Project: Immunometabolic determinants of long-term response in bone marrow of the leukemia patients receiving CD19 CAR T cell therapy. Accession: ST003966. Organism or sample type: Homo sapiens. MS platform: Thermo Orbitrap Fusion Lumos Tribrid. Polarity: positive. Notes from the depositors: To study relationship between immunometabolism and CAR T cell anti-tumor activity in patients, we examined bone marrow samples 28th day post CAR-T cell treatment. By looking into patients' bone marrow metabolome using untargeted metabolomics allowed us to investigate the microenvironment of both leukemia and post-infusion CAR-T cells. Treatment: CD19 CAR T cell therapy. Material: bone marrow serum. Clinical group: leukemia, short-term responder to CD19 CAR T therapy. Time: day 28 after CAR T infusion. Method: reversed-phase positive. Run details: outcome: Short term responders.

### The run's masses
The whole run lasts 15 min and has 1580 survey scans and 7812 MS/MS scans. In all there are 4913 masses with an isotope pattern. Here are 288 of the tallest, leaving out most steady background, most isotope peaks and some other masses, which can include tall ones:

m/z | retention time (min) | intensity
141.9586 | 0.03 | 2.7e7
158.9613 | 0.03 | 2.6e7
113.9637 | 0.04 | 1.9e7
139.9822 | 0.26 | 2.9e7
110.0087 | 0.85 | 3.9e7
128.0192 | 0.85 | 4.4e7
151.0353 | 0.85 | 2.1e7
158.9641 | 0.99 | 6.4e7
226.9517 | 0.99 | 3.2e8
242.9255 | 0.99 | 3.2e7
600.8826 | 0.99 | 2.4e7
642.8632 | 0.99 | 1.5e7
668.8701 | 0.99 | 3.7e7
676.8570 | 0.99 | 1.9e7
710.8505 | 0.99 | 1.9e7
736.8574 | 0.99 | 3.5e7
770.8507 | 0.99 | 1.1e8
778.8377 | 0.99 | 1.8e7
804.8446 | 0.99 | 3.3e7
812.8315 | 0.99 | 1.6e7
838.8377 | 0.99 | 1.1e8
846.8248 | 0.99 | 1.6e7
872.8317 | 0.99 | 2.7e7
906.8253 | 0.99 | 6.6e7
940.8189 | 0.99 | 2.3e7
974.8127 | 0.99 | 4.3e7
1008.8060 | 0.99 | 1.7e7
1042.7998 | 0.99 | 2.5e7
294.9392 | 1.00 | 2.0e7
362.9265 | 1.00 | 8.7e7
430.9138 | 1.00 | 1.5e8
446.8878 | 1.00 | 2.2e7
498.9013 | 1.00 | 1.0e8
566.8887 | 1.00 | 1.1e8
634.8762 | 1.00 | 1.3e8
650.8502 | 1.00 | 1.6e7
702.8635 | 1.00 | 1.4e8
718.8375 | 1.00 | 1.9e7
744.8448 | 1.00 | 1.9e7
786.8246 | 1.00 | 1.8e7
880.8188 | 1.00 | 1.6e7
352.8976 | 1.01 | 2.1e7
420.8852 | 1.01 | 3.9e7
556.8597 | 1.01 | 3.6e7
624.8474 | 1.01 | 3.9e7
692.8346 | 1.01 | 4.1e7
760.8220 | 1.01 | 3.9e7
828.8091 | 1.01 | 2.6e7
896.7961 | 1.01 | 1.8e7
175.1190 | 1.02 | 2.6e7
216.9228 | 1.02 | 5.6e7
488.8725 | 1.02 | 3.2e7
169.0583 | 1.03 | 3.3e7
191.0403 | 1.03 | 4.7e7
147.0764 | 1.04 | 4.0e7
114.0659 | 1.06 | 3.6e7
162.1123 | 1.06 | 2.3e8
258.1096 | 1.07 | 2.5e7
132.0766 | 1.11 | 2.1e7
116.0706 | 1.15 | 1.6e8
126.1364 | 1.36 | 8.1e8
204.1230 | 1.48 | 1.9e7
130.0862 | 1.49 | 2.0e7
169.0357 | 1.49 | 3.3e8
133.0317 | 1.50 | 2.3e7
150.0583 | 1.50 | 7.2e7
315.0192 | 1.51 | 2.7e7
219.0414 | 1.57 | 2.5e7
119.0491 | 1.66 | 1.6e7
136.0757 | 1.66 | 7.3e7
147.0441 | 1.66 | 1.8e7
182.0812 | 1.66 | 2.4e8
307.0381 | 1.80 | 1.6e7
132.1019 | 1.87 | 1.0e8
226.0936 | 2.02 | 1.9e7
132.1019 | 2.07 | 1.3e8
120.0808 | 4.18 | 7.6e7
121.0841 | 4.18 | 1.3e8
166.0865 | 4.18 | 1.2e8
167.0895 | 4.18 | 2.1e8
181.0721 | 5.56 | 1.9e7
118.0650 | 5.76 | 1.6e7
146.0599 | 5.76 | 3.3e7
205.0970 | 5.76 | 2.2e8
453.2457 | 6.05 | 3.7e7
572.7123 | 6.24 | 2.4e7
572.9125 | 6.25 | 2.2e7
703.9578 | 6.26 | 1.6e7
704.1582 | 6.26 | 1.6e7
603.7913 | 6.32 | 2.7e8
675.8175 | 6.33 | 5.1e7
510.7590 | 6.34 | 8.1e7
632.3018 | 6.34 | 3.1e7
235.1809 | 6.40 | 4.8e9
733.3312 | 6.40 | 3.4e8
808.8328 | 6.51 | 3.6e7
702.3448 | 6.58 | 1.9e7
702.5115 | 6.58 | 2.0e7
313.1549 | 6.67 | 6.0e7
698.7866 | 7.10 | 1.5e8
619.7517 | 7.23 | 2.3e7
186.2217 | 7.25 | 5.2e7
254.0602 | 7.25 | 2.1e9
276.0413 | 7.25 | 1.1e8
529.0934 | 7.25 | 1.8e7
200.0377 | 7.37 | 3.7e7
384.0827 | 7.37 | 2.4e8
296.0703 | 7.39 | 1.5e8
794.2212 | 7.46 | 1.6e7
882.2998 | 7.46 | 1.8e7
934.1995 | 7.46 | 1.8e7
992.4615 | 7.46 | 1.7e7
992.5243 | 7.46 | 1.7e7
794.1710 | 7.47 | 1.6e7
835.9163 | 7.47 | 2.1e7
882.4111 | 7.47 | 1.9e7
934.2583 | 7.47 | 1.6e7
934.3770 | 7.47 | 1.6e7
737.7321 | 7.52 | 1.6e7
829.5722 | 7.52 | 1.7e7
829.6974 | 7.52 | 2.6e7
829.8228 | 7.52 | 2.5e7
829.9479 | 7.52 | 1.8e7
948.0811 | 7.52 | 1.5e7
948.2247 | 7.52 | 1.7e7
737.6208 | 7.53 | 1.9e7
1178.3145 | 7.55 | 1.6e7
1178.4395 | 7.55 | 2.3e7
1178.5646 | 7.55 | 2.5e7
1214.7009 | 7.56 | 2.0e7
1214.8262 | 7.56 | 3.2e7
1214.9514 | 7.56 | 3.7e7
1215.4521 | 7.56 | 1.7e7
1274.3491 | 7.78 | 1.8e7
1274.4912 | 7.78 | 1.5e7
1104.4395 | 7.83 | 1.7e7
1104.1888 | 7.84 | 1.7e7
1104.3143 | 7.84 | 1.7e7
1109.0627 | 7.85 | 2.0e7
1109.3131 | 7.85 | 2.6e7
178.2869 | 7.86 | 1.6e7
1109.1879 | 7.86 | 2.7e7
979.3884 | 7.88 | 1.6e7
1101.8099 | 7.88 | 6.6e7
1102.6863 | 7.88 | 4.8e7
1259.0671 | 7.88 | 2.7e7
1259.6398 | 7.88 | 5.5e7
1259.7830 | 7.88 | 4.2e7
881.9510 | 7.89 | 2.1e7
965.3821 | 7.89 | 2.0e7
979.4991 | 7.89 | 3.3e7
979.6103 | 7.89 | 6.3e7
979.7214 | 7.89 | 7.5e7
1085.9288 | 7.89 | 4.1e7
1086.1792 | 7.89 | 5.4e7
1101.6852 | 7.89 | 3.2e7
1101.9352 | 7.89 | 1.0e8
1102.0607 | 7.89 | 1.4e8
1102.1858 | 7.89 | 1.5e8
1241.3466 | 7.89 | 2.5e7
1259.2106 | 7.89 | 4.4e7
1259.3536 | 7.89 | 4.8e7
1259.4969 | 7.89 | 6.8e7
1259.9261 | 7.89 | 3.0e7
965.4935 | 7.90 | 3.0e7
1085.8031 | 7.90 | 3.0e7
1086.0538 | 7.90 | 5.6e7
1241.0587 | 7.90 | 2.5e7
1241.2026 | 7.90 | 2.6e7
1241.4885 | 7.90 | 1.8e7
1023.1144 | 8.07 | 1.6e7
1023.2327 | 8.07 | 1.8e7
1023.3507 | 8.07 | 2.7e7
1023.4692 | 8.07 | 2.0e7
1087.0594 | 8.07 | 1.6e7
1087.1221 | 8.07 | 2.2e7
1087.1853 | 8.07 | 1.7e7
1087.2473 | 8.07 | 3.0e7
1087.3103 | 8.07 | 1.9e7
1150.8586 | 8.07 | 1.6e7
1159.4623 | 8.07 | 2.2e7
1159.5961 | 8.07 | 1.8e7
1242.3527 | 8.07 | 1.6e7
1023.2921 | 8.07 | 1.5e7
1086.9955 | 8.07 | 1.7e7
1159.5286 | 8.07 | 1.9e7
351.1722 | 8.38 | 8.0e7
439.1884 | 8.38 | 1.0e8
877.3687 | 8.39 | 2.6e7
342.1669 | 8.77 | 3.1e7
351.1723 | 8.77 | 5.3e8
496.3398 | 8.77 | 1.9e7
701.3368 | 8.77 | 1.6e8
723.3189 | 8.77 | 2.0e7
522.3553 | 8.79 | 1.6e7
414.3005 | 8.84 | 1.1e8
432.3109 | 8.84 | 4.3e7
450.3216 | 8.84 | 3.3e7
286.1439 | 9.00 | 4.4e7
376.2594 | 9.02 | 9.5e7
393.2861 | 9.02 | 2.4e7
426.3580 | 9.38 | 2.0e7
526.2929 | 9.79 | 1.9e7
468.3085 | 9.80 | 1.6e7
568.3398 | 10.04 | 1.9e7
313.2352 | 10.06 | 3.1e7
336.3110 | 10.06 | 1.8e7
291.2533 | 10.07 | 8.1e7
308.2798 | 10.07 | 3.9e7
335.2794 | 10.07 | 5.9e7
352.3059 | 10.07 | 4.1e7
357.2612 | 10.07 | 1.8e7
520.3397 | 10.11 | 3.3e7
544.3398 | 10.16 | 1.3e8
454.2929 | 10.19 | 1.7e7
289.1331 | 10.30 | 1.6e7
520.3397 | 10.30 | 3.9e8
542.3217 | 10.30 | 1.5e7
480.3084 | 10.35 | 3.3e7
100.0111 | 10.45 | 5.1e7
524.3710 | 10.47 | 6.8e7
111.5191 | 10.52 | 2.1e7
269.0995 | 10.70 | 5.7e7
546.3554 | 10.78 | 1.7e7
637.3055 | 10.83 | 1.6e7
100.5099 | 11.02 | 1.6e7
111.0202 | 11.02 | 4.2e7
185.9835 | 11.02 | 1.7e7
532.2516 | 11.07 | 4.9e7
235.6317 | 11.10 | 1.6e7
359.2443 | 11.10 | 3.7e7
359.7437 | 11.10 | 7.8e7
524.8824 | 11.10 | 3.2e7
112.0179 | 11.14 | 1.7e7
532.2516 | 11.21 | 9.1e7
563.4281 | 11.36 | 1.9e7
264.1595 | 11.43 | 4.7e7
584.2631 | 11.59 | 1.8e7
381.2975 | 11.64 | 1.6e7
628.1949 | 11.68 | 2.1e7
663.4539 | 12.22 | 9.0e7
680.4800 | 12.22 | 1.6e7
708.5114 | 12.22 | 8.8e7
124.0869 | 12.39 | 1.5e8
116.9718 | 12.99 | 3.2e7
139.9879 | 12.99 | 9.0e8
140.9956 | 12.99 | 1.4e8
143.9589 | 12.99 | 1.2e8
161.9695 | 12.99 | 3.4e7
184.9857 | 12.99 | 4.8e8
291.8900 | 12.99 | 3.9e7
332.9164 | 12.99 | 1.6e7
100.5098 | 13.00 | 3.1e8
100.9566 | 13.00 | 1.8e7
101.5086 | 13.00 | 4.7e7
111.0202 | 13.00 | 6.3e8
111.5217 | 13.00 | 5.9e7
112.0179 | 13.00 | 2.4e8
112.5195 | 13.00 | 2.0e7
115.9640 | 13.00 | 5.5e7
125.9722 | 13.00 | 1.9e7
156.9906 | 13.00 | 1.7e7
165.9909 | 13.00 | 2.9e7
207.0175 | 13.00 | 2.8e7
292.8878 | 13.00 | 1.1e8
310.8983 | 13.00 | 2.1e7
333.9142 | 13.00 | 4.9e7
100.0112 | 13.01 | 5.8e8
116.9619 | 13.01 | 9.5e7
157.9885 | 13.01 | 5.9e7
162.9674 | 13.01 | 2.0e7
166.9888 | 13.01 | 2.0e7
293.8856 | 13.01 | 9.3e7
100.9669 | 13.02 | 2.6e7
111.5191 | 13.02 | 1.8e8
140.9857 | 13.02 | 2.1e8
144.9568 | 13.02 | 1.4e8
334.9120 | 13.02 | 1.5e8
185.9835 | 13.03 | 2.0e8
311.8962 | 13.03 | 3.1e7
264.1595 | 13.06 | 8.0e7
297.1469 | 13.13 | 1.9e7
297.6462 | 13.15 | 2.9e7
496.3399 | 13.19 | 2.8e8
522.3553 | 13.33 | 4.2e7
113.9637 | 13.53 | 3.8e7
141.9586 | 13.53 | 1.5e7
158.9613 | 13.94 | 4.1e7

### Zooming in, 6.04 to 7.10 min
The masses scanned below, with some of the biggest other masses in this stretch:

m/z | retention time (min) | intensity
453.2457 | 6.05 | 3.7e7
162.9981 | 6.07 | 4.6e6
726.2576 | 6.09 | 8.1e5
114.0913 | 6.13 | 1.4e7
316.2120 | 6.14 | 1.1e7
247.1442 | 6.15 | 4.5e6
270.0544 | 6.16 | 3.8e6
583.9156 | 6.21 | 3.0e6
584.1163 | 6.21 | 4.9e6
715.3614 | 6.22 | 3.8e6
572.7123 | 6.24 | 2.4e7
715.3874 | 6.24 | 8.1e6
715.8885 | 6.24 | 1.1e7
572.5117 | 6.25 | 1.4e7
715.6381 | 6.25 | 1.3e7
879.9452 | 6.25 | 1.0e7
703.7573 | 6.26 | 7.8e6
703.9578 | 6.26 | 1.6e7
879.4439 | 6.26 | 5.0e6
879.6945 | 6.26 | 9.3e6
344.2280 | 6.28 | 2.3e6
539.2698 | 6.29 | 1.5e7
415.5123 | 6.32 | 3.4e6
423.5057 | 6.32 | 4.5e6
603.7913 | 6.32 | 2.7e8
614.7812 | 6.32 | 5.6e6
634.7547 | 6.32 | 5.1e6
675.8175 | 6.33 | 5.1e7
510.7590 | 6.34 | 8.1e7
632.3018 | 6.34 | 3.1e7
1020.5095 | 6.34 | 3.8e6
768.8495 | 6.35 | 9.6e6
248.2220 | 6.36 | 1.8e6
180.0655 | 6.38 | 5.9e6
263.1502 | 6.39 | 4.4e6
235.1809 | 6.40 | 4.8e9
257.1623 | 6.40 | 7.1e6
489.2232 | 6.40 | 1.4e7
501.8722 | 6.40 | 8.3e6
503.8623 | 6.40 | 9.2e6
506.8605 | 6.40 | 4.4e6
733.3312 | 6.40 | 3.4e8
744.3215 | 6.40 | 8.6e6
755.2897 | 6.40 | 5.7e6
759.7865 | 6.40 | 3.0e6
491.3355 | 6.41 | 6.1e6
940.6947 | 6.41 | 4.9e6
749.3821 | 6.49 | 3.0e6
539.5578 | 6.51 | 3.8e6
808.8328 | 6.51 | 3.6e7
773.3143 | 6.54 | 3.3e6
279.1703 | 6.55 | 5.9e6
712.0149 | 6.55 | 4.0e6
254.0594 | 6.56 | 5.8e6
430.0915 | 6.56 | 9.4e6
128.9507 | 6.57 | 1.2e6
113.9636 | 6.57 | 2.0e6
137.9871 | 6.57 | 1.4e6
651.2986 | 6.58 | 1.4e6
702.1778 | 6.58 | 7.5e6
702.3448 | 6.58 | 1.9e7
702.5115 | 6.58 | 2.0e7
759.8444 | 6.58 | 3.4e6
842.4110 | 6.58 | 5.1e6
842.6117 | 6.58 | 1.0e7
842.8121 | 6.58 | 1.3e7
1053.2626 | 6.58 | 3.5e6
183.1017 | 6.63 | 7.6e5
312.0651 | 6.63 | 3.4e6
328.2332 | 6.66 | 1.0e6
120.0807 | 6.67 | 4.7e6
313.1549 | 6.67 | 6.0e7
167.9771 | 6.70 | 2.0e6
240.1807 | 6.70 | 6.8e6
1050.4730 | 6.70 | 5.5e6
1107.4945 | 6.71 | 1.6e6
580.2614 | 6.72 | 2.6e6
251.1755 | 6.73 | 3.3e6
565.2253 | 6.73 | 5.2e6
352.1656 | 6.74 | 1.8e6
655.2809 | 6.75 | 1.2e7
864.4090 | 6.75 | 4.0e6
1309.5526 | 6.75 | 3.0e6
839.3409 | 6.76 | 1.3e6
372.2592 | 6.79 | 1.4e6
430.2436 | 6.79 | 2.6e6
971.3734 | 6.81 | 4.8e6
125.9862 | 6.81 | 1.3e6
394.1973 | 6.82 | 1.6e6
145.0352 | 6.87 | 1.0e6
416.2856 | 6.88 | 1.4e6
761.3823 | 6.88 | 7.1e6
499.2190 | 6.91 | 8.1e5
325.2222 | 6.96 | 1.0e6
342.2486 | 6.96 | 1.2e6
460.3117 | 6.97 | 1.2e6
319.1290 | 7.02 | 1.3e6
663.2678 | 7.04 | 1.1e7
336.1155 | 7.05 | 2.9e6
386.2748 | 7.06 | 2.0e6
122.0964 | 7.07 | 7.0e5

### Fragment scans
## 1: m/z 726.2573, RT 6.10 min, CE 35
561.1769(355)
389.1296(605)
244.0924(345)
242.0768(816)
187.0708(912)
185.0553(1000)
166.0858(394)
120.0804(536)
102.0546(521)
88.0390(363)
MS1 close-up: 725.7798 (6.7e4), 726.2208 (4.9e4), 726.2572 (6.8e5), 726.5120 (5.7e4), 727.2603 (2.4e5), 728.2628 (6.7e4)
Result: Ion C29H40N7O15+, likely [M+H]+ of C29H39N7O15; structure open.
Peaks: 88.0390 = C3H6NO2+; 102.0546 = C4H8NO2+; 120.0804 = C8H10N+; 166.0858 = C9H12NO2+; 185.0553 = C7H9N2O4+; 187.0708 = C7H11N2O4+; 242.0768 = C9H12N3O5+; 244.0924 = C9H14N3O5+; 389.1296 = C14H21N4O9+; 561.1769 = C20H29N6O13+

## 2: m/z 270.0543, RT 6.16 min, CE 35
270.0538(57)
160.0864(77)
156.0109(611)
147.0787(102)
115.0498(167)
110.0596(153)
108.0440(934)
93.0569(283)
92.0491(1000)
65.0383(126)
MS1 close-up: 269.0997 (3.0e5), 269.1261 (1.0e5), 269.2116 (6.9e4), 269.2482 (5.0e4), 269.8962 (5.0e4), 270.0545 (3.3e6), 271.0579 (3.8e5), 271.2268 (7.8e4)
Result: Ion C10H12N3O4S+, likely [M+H]+ of C10H11N3O4S; structure open. Class: Benzene and substituted derivatives.
Structure candidates for C10H11N3O4S [M+H]+, most likely first: 5-Hydroxysulfamethoxazole, Nc1ccc(S(=O)(=O)Nc2cc(CO)on2)cc1: 0.54; other: 0.46
Peaks: 65.0383 = C5H5+; 92.0491 = C6H6N+; 93.0569 = C6H7N+•; 108.0440 = C6H6NO+; 110.0596 = C6H8NO+; 115.0498 = C4H7N2O2+; 147.0787 = C8H9N3+•; 156.0109 = C6H6NO2S+; 160.0864 = C9H10N3+; 270.0538 = C10H12N3O4S+ precursor

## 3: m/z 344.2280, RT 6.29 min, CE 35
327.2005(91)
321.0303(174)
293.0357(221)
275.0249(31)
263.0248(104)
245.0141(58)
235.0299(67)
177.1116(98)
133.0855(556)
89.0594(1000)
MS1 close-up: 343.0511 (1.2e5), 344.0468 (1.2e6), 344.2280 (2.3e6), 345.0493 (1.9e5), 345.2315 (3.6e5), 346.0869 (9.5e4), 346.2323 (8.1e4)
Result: [M+NH4]+ of C14H30O8: heptaethylene glycol, OCCOCCOCCOCCOCCOCCOCCO, or an isomer much like it.
Structure candidates for C14H30O8 [M+NH4]+, most likely first: heptaethylene glycol, OCCOCCOCCOCCOCCOCCOCCO: 0.49; other: 0.51
Peaks: 89.0594 = C4H9O2+; 133.0855 = C6H13O3+; 177.1116 = C8H17O4+; 327.2005 = C14H31O8+ (NH3 lost)

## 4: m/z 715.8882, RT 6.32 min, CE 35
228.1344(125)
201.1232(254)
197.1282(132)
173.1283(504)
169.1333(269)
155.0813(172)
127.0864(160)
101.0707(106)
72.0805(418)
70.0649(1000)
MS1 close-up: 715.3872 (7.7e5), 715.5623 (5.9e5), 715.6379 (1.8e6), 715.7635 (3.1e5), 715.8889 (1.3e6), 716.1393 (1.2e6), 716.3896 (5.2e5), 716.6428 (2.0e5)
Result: Low-mass fragments fit 173.1283 C8H17N2O2+, 169.1333 C9H17N2O+, 155.0813 C7H11N2O2+, 127.0864 C6H11N2O+, 101.0707 C4H9N2O+, 72.0805 C4H10N+, 70.0649 C4H8N+. Often a marker: 70.0649 (proline immonium); isomers are possible. The spectrum may be mixed.

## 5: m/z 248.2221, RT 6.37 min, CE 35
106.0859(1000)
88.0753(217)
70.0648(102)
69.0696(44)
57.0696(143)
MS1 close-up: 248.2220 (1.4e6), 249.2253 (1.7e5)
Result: Ion formula C13H30NO3+; adduct and structure open. Class: Organonitrogen compounds.
Peaks: 57.0696 = C4H9+; 69.0696 = C5H9+; 70.0648 = C4H8N+; 88.0753 = C4H10NO+; 106.0859 = C4H12NO2+

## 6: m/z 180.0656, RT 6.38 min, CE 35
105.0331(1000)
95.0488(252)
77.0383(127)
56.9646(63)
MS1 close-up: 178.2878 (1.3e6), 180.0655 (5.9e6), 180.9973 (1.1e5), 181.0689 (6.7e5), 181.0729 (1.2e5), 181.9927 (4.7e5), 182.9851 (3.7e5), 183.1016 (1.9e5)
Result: Ion formula C9H10NO3+; adduct and structure open. Class: Benzene and substituted derivatives.
Peaks: 77.0383 = C6H5+; 95.0488 = C6H7O+ (C3H3NO2 lost); 105.0331 = C7H5O+ (C2H5NO2 lost)

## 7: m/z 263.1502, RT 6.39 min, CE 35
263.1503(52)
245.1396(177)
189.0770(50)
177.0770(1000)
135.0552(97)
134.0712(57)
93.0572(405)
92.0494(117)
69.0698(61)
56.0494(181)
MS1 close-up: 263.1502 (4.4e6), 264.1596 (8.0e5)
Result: Ion C13H19N4O2+, likely [M+H]+ of C13H18N4O2; structure open.
Peaks: 56.0494 = C3H6N+; 69.0698 = C5H9+; 92.0494 = C6H6N+; 93.0572 = C6H7N+•; 134.0712 = C7H8N3+; 135.0552 = C7H7N2O+; 177.0770 = C8H9N4O+ (C5H10O lost); 189.0770 = C9H9N4O+ (C4H10O lost); 245.1396 = C13H17N4O+ (H2O lost); 263.1503 = C13H19N4O2+ precursor

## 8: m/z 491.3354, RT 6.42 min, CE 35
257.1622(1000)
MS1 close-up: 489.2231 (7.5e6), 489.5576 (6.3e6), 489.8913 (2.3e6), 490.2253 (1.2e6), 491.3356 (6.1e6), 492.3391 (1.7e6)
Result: Ion C28H44N4NaO2+, likely [2M+Na]+ of C14H22N2O; structure open. Another ion of the same compound would help confirm this.
Peaks: 257.1622 = C14H22N2NaO+

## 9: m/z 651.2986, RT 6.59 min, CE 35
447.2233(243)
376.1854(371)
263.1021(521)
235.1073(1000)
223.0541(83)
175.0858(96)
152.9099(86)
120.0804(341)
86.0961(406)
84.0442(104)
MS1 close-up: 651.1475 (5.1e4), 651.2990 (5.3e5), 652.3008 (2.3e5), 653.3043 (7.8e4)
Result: Ion C29H43N6O11+, likely [M+H]+ of C29H42N6O11; structure open. Class: Polypeptides.
Structure candidates for C29H42N6O11 [M+H]+, most likely first: CC(C)CC(NC(=O)C(Cc1ccccc1)NC(=O)C(N)CC(=O)O)C(=O)NC(C)C(=O)NC(CCC(=O)O)C(=O)NCC(=O)O (in silico): 0.14; other: 0.86
Peaks: 84.0442 = C4H6NO+; 86.0961 = C5H12N+; 120.0804 = C8H10N+; 175.0858 = C10H11N2O+; 235.1073 = C12H15N2O3+; 263.1021 = C13H15N2O4+; 376.1854 = C19H26N3O5+; 447.2233 = C22H31N4O6+

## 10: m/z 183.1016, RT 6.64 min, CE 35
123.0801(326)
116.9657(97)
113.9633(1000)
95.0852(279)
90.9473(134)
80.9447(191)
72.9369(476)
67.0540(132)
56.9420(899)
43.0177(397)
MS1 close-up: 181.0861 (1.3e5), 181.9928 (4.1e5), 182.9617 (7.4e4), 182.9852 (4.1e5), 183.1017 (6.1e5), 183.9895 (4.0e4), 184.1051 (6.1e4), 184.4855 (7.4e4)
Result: Tentative composition C10H15O3+. Much of the strong signal is not assigned to this ion.

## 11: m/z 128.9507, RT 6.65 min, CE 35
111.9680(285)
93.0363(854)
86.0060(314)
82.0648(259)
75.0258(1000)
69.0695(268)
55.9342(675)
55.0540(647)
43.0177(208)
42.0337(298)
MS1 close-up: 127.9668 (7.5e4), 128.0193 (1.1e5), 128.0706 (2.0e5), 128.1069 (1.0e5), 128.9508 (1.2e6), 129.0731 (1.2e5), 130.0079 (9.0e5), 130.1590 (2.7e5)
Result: Unknown.

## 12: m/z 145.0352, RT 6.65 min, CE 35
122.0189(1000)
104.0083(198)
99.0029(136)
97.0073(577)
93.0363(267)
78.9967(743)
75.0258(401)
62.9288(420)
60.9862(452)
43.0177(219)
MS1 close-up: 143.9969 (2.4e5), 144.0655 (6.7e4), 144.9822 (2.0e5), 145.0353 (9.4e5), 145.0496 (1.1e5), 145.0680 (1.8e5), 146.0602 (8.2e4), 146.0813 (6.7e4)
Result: Low-mass fragments fit 43.0177 C2H3O+.

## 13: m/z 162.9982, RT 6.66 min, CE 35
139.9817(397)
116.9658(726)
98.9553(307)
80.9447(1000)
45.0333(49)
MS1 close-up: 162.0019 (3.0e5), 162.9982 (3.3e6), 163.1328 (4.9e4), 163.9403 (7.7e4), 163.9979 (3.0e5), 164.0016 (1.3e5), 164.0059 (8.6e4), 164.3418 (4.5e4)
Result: Likely inorganic or metal-containing ion.

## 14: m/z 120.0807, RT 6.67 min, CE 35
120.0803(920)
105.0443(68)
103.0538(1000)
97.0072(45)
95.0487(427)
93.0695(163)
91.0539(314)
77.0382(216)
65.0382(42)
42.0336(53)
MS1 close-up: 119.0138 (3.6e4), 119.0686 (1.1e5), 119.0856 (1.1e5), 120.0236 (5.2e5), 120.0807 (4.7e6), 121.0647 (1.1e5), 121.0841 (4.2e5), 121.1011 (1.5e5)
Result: Ion formula C8H10N+; adduct and structure open. May be an in-source fragment.
Peaks: 42.0336 = C2H4N+ (C6H6 lost); 65.0382 = C5H5+ (C3H5N lost); 77.0382 = C6H5+ (C2H5N lost); 91.0539 = C7H7+ (CH3N lost); 93.0695 = C7H9+ (HCN lost); 103.0538 = C8H7+ (NH3 lost); 120.0803 = C8H10N+ precursor

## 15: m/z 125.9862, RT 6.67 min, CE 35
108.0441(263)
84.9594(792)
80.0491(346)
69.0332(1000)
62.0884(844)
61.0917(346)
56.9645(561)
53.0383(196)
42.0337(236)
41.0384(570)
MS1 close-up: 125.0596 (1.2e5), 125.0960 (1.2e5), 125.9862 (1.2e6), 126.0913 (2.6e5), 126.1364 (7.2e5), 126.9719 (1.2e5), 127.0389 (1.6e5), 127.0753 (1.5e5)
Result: Unknown.

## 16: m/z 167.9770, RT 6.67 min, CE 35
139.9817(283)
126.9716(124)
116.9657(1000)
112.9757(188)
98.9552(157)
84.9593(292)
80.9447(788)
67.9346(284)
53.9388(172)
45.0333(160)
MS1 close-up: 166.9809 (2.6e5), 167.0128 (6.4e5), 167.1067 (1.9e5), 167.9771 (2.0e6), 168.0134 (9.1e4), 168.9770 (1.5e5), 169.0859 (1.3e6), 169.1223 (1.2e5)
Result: Likely inorganic or metal-containing ion.

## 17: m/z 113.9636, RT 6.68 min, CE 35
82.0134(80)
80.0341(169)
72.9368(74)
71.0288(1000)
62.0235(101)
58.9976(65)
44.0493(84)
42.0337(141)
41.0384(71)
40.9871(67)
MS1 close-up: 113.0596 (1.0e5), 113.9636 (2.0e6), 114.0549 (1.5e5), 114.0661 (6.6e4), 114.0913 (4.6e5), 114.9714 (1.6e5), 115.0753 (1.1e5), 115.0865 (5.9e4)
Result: No confident match or formula.

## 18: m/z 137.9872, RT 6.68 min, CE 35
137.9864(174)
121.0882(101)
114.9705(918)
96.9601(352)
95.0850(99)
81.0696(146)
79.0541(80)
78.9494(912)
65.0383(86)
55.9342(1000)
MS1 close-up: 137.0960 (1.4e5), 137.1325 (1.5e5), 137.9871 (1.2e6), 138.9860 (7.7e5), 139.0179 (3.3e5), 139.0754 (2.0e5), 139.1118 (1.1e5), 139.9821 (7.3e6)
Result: Not annotated.

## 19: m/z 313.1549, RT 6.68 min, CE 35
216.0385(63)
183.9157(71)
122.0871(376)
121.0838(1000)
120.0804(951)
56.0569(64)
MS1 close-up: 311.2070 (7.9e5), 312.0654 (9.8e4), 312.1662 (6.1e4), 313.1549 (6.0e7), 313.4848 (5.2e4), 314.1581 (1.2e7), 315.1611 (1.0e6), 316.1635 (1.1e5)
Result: Tentative composition C18H21N2O3+. Much of the strong signal is not assigned to this ion.

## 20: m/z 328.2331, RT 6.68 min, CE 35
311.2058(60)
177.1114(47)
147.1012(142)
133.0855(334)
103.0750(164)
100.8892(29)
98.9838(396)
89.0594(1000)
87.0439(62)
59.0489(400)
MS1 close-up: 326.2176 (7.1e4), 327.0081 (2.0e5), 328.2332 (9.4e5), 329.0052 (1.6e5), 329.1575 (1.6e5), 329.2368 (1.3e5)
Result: Ion C14H34NO7+, likely [M+NH4]+ of C14H30O7; structure open. Class: Organooxygen compounds.
Structure candidates for C14H30O7 [M+NH4]+, most likely first: COCCOCCOCCOCCOCCOCCOC: 0.35; other: 0.65
Peaks: 59.0489 = C3H7O+; 87.0439 = C4H7O2+; 89.0594 = C4H9O2+; 103.0750 = C5H11O2+; 133.0855 = C6H13O3+; 147.1012 = C7H15O3+; 177.1114 = C8H17O4+; 311.2058 = C14H31O7+ (NH3 lost)

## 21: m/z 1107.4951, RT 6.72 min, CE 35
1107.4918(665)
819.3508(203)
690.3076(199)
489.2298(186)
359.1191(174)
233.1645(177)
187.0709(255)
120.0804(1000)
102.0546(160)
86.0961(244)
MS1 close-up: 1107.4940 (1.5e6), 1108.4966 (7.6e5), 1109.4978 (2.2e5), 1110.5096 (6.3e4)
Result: Low-mass fragments fit 120.0804 C8H10N+, 102.0546 C4H8NO2+, 86.0961 C5H12N+. Often a marker: 120.0804 (phenylalanine immonium), 86.0961 (leucine or isoleucine immonium); isomers are possible.

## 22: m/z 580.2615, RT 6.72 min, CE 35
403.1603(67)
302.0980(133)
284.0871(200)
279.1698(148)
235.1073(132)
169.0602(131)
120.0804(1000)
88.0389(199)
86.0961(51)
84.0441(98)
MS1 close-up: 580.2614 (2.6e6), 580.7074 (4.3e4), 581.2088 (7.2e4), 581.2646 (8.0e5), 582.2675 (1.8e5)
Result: Ion C26H38N5O10+, likely [M+H]+ of C26H37N5O10; structure open. Class: Polypeptides.
Structure candidates for C26H37N5O10 [M+H]+, most likely first: CC(C)CC(NC(=O)C(Cc1ccccc1)NC(=O)C(CC(=O)O)NC(=O)CNC(=O)C(N)CCC(=O)O)C(=O)O (in silico): 0.06; CCC(C)C(NC(=O)C(Cc1ccccc1)NC(=O)C(CC(=O)O)NC(=O)CNC(=O)C(N)CCC(=O)O)C(=O)O (in silico): 0.04; other: 0.90
Peaks: 84.0441 = C4H6NO+; 86.0961 = C5H12N+; 88.0389 = C3H6NO2+; 120.0804 = C8H10N+; 169.0602 = C7H9N2O3+; 235.1073 = C12H15N2O3+; 279.1698 = C15H23N2O3+; 284.0871 = C11H14N3O6+; 302.0980 = C11H16N3O7+; 403.1603 = C19H23N4O6+

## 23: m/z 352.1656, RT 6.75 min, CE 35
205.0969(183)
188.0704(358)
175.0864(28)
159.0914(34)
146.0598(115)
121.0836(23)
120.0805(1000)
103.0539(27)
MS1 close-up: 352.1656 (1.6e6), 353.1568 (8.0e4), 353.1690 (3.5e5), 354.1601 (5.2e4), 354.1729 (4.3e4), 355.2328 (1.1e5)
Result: [M+H]+, C20H21N3O3, NC(Cc1ccccc1)C(=O)NC(Cc1c[nH]c2ccccc12)C(=O)O, H-phe-trp-oh [level 2] A positional isomer or stereoisomer could give the same spectrum.
Peaks: 103.0539 = C8H7+; 120.0805 = C8H10N+ phenylalanine immonium; 146.0598 = C9H8NO+; 159.0914 = C10H11N2+ tryptophan immonium; 175.0864 = C10H11N2O+; 188.0704 = C11H10NO2+ from *C(Cc1c[nH]c2ccccc12)C(=O)O; 205.0969 = C11H13N2O2+ from *NC(Cc1c[nH]c2ccccc12)C(=O)O

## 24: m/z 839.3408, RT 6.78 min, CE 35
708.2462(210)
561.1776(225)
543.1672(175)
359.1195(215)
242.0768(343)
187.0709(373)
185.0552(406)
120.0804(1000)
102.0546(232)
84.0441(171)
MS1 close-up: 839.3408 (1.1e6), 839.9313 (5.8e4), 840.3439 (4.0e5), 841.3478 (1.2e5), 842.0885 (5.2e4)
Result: Low-mass fragments fit 120.0804 C8H10N+, 102.0546 C4H8NO2+, 84.0441 C4H6NO+. Often a marker: 120.0804 (phenylalanine immonium), 84.0441 (glutamate or glutamine fragment); isomers are possible.

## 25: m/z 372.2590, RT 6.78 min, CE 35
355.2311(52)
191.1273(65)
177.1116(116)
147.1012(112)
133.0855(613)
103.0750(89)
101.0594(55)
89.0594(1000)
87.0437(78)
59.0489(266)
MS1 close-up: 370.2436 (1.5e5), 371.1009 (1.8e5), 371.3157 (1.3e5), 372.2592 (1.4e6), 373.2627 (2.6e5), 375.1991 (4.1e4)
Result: Ion C16H38NO8+, likely [M+NH4]+ of C16H34O8; structure open. Class: Organooxygen compounds.
Structure candidates for C16H34O8 [M+NH4]+, most likely first: COCCOCCOCCOCCOCCOCCOCCOC: 0.08; CC(O)COC(C)COCCOCCOCCOCCOCCO (in silico): 0.06; OCCCOCCOCCOCCOCCOCCOCCCO: 0.04; other: 0.82
Peaks: 59.0489 = C3H7O+; 87.0437 = C4H7O2+; 89.0594 = C4H9O2+; 101.0594 = C5H9O2+; 103.0750 = C5H11O2+; 133.0855 = C6H13O3+; 147.1012 = C7H15O3+; 177.1116 = C8H17O4+; 191.1273 = C9H19O4+; 355.2311 = C16H35O8+ (NH3 lost)

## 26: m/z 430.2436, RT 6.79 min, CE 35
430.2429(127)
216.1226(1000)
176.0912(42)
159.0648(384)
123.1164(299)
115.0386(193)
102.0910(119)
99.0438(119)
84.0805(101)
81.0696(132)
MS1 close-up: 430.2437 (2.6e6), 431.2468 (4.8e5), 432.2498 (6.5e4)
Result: Ion formula C21H36NO8+; adduct and structure open.
Peaks: 81.0696 = C6H9+; 84.0805 = C5H10N+; 99.0438 = C5H7O2+; 102.0910 = C5H12NO+; 115.0386 = C5H7O3+; 123.1164 = C9H15+; 159.0648 = C7H11O4+; 176.0912 = C7H14NO4+; 216.1226 = C10H18NO4+; 430.2429 = C21H36NO8+ precursor

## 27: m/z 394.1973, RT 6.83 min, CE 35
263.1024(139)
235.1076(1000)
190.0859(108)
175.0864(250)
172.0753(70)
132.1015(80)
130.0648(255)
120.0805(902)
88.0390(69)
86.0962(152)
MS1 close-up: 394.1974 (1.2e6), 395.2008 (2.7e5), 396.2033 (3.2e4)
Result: Ion C19H28N3O6+, likely [M+H]+ of C19H27N3O6; structure open. Class: Polypeptides.
Peaks: 86.0962 = C5H12N+; 88.0390 = C3H6NO2+; 120.0805 = C8H10N+; 130.0648 = C9H8N+; 132.1015 = C6H14NO2+; 172.0753 = C11H10NO+; 175.0864 = C10H11N2O+; 190.0859 = C11H12NO2+; 235.1076 = C12H15N2O3+; 263.1024 = C13H15N2O4+

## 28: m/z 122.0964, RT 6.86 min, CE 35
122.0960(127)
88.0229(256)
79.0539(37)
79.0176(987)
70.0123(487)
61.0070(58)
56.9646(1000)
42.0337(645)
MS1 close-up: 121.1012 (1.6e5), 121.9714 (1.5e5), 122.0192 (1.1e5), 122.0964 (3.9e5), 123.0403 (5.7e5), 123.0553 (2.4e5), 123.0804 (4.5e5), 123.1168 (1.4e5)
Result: Ion formula C8H12N+; adduct and structure open. Much of the strong signal is not assigned to this ion.

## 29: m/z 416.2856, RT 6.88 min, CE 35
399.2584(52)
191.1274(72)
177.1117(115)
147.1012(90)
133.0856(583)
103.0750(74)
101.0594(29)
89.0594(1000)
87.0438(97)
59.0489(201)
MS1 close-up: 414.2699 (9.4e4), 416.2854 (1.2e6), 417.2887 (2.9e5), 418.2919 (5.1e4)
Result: Ion C18H42NO9+, likely [M+NH4]+ of C18H38O9; structure open.
Structure candidates for C18H38O9 [M+NH4]+, most likely first: CC(O)COC(C)COCCOCCOCCOCCOCCOCCO (in silico): 0.13; COCCOCCOCCOCCOCCOCCOCCOCCCO: 0.05; COCCOCCOCCOCCOCCOCCOCCOCCOC: 0.05; CC(CO)OCC(C)OCCOCCOCCOCCOCCOCCO (in silico): 0.03; other: 0.74
Peaks: 59.0489 = C3H7O+; 87.0438 = C4H7O2+; 89.0594 = C4H9O2+; 103.0750 = C5H11O2+; 133.0856 = C6H13O3+; 147.1012 = C7H15O3+; 177.1117 = C8H17O4+; 191.1274 = C9H19O4+; 399.2584 = C18H39O9+ (NH3 lost)

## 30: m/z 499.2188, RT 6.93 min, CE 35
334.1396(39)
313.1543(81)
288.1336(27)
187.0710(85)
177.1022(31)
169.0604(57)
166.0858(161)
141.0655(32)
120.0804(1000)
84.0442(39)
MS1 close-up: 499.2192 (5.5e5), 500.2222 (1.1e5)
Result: Ion C25H31N4O7+, likely [M+H]+ of C25H30N4O7; structure open.
Structure candidates for C25H30N4O7 [M+H]+, most likely first: NC(CCC(=O)O)C(=O)NCC(=O)NC(Cc1ccccc1)C(=O)NC(Cc1ccccc1)C(=O)O (in silico): 0.21; other: 0.79
Peaks: 120.0804 = C8H10N+; 166.0858 = C9H12NO2+; 169.0604 = C7H9N2O3+; 187.0710 = C7H11N2O4+; 313.1543 = C18H21N2O3+

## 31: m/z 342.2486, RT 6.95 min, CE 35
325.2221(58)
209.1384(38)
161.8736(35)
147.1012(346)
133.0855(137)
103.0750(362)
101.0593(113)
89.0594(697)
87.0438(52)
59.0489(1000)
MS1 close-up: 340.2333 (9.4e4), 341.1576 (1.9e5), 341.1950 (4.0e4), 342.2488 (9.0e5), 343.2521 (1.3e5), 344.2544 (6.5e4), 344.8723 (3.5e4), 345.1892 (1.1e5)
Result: Ion C15H36NO7+, likely [M+NH4]+ of C15H32O7; structure open. Class: Organooxygen compounds.
Structure candidates for C15H32O7 [M+NH4]+, most likely first: CCOCCOCCOCCOCCOCCOCCOC: 0.11; COCCOCCCOCCOCCOCCOCCOC (in silico): 0.08; OCCCOCCCOCCCOCCOCCOCCO (in silico): 0.03; other: 0.78
Peaks: 59.0489 = C3H7O+; 87.0438 = C4H7O2+; 89.0594 = C4H9O2+; 101.0593 = C5H9O2+; 103.0750 = C5H11O2+; 133.0855 = C6H13O3+; 147.1012 = C7H15O3+; 325.2221 = C15H33O7+ (NH3 lost)

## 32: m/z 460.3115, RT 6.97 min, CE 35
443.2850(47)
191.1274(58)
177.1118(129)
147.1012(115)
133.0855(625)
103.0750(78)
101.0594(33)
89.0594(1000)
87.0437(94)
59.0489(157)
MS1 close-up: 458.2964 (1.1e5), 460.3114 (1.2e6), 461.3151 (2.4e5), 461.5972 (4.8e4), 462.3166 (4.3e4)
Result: Ion C20H46NO10+, likely [M+NH4]+ of C20H42O10; structure open.
Structure candidates for C20H42O10 [M+NH4]+, most likely first: CC(O)COC(C)COCCOCCOCCOCCOCCOCCOCCO (in silico): 0.09; CC(CO)OCC(C)OCCOCCOCCOCCOCCOCCOCCO (in silico): 0.06; other: 0.85
Peaks: 59.0489 = C3H7O+; 87.0437 = C4H7O2+; 89.0594 = C4H9O2+; 103.0750 = C5H11O2+; 133.0855 = C6H13O3+; 147.1012 = C7H15O3+; 177.1118 = C8H17O4+; 191.1274 = C9H19O4+; 443.2850 = C20H43O10+ (NH3 lost)

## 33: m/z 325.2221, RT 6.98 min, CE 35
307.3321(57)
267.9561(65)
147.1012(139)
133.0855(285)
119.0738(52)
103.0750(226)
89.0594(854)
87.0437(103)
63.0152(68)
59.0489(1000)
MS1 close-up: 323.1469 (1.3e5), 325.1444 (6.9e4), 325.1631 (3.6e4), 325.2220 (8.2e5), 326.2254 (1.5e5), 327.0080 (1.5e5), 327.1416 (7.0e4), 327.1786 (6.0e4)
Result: Comes out with scan 31, and the two masses fit one molecule, C15H32O7, as [M+NH4]+ there and [M+H]+ here. The ion is then C15H33O7+.
Structure candidates for C15H32O7 [M+H]+, most likely first: OCCCOCCCOCCCOCCOCCOCCO (in silico): 0.06; CCOCCOCCOCCOCCOCCOCCOC: 0.05; COCCOCCCOCCOCCOCCOCCOC (in silico): 0.03; other: 0.86
Peaks: 59.0489 = C3H7O+; 87.0437 = C4H7O2+; 89.0594 = C4H9O2+; 103.0750 = C5H11O2+; 133.0855 = C6H13O3+; 147.1012 = C7H15O3+

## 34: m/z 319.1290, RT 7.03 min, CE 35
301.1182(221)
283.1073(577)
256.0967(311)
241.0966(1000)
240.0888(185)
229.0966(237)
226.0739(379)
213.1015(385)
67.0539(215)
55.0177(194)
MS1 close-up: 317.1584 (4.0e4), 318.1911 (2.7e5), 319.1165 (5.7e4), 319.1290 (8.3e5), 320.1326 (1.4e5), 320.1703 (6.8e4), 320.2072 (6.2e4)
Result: Ion C16H19N2O5+, likely [M+H]+ of C16H18N2O5; structure open.
Structure candidates for C16H18N2O5 [M+H]+, most likely first: C=CC1=C(C)C(=O)NC1(O)C=C1NC(=O)C(CCC(=O)O)=C1C: 0.19; C=CC1=C(C)C(=O)NC1=CC1(O)NC(=O)C(CCC(=O)O)=C1C: 0.08; C=CC1=C(C)C(O)(C=C2NC(=O)C(CCC(=O)O)=C2C)NC1=O: 0.06; other: 0.67
Peaks: 55.0177 = C3H3O+; 67.0539 = C5H7+; 213.1015 = C13H13N2O+; 226.0739 = C13H10N2O2+•; 229.0966 = C13H13N2O2+ (C3H6O3 lost); 240.0888 = C14H12N2O2+•; 241.0966 = C14H13N2O2+ (C2H6O3 lost); 256.0967 = C15H14NO3+ (CH5NO2 lost); 283.1073 = C16H15N2O3+ (2 H2O lost); 301.1182 = C16H17N2O4+ (H2O lost)

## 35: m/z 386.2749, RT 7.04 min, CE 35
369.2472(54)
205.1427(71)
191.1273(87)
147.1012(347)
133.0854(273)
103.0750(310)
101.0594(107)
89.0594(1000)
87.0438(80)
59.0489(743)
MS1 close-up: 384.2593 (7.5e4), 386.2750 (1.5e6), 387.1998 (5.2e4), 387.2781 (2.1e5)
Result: Ion C17H40NO8+, likely [M+NH4]+ of C17H36O8; structure open.
Peaks: 59.0489 = C3H7O+; 87.0438 = C4H7O2+; 89.0594 = C4H9O2+; 101.0594 = C5H9O2+; 103.0750 = C5H11O2+; 133.0854 = C6H13O3+; 147.1012 = C7H15O3+; 191.1273 = C9H19O4+; 205.1427 = C10H21O4+; 369.2472 = C17H37O8+ (NH3 lost)

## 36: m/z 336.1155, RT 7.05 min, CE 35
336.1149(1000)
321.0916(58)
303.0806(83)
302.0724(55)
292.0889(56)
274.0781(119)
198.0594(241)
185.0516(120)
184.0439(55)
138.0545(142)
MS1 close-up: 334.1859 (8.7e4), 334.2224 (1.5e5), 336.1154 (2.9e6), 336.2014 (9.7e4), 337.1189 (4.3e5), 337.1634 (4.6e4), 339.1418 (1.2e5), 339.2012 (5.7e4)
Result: Low-mass fragments fit 138.0545 C7H8NO2+. Candidate ion formulas, none certain: C16H16F2N3O3+ 0.30.

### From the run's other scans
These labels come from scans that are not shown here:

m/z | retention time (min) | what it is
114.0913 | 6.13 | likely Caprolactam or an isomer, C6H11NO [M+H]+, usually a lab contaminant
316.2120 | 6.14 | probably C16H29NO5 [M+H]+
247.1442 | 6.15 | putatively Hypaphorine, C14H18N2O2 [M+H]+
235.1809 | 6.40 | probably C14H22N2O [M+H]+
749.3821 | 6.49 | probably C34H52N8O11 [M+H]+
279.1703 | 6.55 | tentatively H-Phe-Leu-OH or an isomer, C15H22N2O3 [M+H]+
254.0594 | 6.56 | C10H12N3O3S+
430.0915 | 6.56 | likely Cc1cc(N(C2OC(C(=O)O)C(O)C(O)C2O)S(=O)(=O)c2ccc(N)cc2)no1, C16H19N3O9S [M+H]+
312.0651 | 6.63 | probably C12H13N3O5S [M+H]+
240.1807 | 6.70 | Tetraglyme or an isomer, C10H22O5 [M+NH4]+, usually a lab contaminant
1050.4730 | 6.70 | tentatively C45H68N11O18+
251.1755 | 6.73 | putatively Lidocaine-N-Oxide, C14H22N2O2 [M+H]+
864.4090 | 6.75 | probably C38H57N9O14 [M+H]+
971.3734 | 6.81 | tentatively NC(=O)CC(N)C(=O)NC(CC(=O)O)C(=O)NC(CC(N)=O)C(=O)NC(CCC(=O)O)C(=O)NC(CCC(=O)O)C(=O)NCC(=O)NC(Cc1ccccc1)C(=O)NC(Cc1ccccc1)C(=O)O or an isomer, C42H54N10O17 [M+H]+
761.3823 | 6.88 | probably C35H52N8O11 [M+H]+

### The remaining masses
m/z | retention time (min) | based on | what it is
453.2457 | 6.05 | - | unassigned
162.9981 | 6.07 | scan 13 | probably an inorganic or metal-containing ion
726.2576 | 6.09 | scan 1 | probably C29H39N7O15 [M+H]+
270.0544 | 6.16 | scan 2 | probably C10H11N3O4S [M+H]+
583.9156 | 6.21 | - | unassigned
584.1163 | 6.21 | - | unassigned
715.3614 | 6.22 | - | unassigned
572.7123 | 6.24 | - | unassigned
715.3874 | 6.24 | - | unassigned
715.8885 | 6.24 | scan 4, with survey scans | probably an isotope peak of 715.3874
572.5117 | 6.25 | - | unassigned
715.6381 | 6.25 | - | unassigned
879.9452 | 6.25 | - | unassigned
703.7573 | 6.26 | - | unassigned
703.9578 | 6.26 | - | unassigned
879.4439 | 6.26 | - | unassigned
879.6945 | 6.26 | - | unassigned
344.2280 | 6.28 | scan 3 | heptaethylene glycol or an isomer, C14H30O8 [M+NH4]+, usually a lab contaminant
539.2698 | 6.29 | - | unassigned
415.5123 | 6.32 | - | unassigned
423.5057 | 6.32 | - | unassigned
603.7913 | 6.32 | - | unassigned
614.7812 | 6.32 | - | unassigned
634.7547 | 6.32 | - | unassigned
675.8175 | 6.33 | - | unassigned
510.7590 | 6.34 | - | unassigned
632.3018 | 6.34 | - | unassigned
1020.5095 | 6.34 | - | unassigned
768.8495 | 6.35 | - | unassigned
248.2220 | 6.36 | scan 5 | C13H30NO3+
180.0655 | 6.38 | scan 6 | C9H10NO3+
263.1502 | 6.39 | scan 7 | probably C13H18N4O2 [M+H]+
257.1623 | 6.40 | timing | probably [M+Na]+ of the molecule that gives 235.1809 (C14H22N2O)
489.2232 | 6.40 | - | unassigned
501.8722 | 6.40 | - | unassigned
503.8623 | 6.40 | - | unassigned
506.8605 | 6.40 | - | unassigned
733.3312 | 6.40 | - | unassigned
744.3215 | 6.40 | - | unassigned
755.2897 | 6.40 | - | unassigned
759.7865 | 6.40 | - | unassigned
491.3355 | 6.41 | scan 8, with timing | probably [2M+Na]+ of the molecule that gives 235.1809 (C14H22N2O)
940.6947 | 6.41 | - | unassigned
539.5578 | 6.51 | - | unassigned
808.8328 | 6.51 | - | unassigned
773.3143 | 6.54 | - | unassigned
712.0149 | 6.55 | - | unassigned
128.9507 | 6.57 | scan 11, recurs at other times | unassigned (perhaps background, or a peak's tail)
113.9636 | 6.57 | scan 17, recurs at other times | unassigned (perhaps background, or a peak's tail)
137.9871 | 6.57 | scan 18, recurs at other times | unassigned (perhaps background, or a peak's tail)
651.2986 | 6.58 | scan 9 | probably C29H42N6O11 [M+H]+
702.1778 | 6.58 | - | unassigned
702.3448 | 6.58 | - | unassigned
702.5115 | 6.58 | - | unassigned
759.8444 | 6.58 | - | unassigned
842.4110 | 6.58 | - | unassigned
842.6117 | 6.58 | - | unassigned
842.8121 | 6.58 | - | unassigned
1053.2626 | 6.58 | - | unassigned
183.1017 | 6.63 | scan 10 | tentatively C10H15O3+ (the spectrum may be mixed)
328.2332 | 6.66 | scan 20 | probably C14H30O7 [M+NH4]+
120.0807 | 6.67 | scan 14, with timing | C8H10N+, probably an in-source fragment of the molecule that gives 313.1549 (tentatively C18H21N2O3+)
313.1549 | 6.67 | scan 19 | tentatively C18H21N2O3+ (the spectrum may be mixed)
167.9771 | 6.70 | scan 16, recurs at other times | probably an inorganic or metal-containing ion (perhaps background, or a peak's tail)
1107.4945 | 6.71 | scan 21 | unassigned
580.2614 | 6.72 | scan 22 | probably C26H37N5O10 [M+H]+
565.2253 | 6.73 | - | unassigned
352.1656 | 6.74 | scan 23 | putatively H-phe-trp-oh, C20H21N3O3 [M+H]+
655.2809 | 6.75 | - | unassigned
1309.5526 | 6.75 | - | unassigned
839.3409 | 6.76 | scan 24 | unassigned
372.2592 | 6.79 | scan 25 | probably C16H34O8 [M+NH4]+
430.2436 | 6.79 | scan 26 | C21H36NO8+
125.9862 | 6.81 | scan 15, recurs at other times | unassigned (perhaps background, or a peak's tail)
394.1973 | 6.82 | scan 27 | probably C19H27N3O6 [M+H]+
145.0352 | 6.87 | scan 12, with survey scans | probably an isotope peak of 143.0396
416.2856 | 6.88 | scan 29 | probably C18H38O9 [M+NH4]+
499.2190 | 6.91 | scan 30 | probably C25H30N4O7 [M+H]+
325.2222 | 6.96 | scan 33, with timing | probably [M+H]+ of the molecule that gives 342.2486 (C15H32O7)
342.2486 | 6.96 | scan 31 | probably C15H32O7 [M+NH4]+
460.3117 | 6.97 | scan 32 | probably C20H42O10 [M+NH4]+
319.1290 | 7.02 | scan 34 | probably C16H18N2O5 [M+H]+
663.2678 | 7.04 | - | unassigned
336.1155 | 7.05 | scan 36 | unassigned
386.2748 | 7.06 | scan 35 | probably C17H36O8 [M+NH4]+
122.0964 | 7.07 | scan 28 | probably C8H12N+ (the spectrum may be mixed)

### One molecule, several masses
- At 6.40 min, 3 masses probably come from one molecule, C14H22N2O: 235.1809 [M+H]+, 257.1623 [M+Na]+ and 491.3355 [2M+Na]+.
- At 6.96 min, 2 masses probably come from one molecule, C15H32O7: 342.2486 [M+NH4]+ and 325.2222 [M+H]+.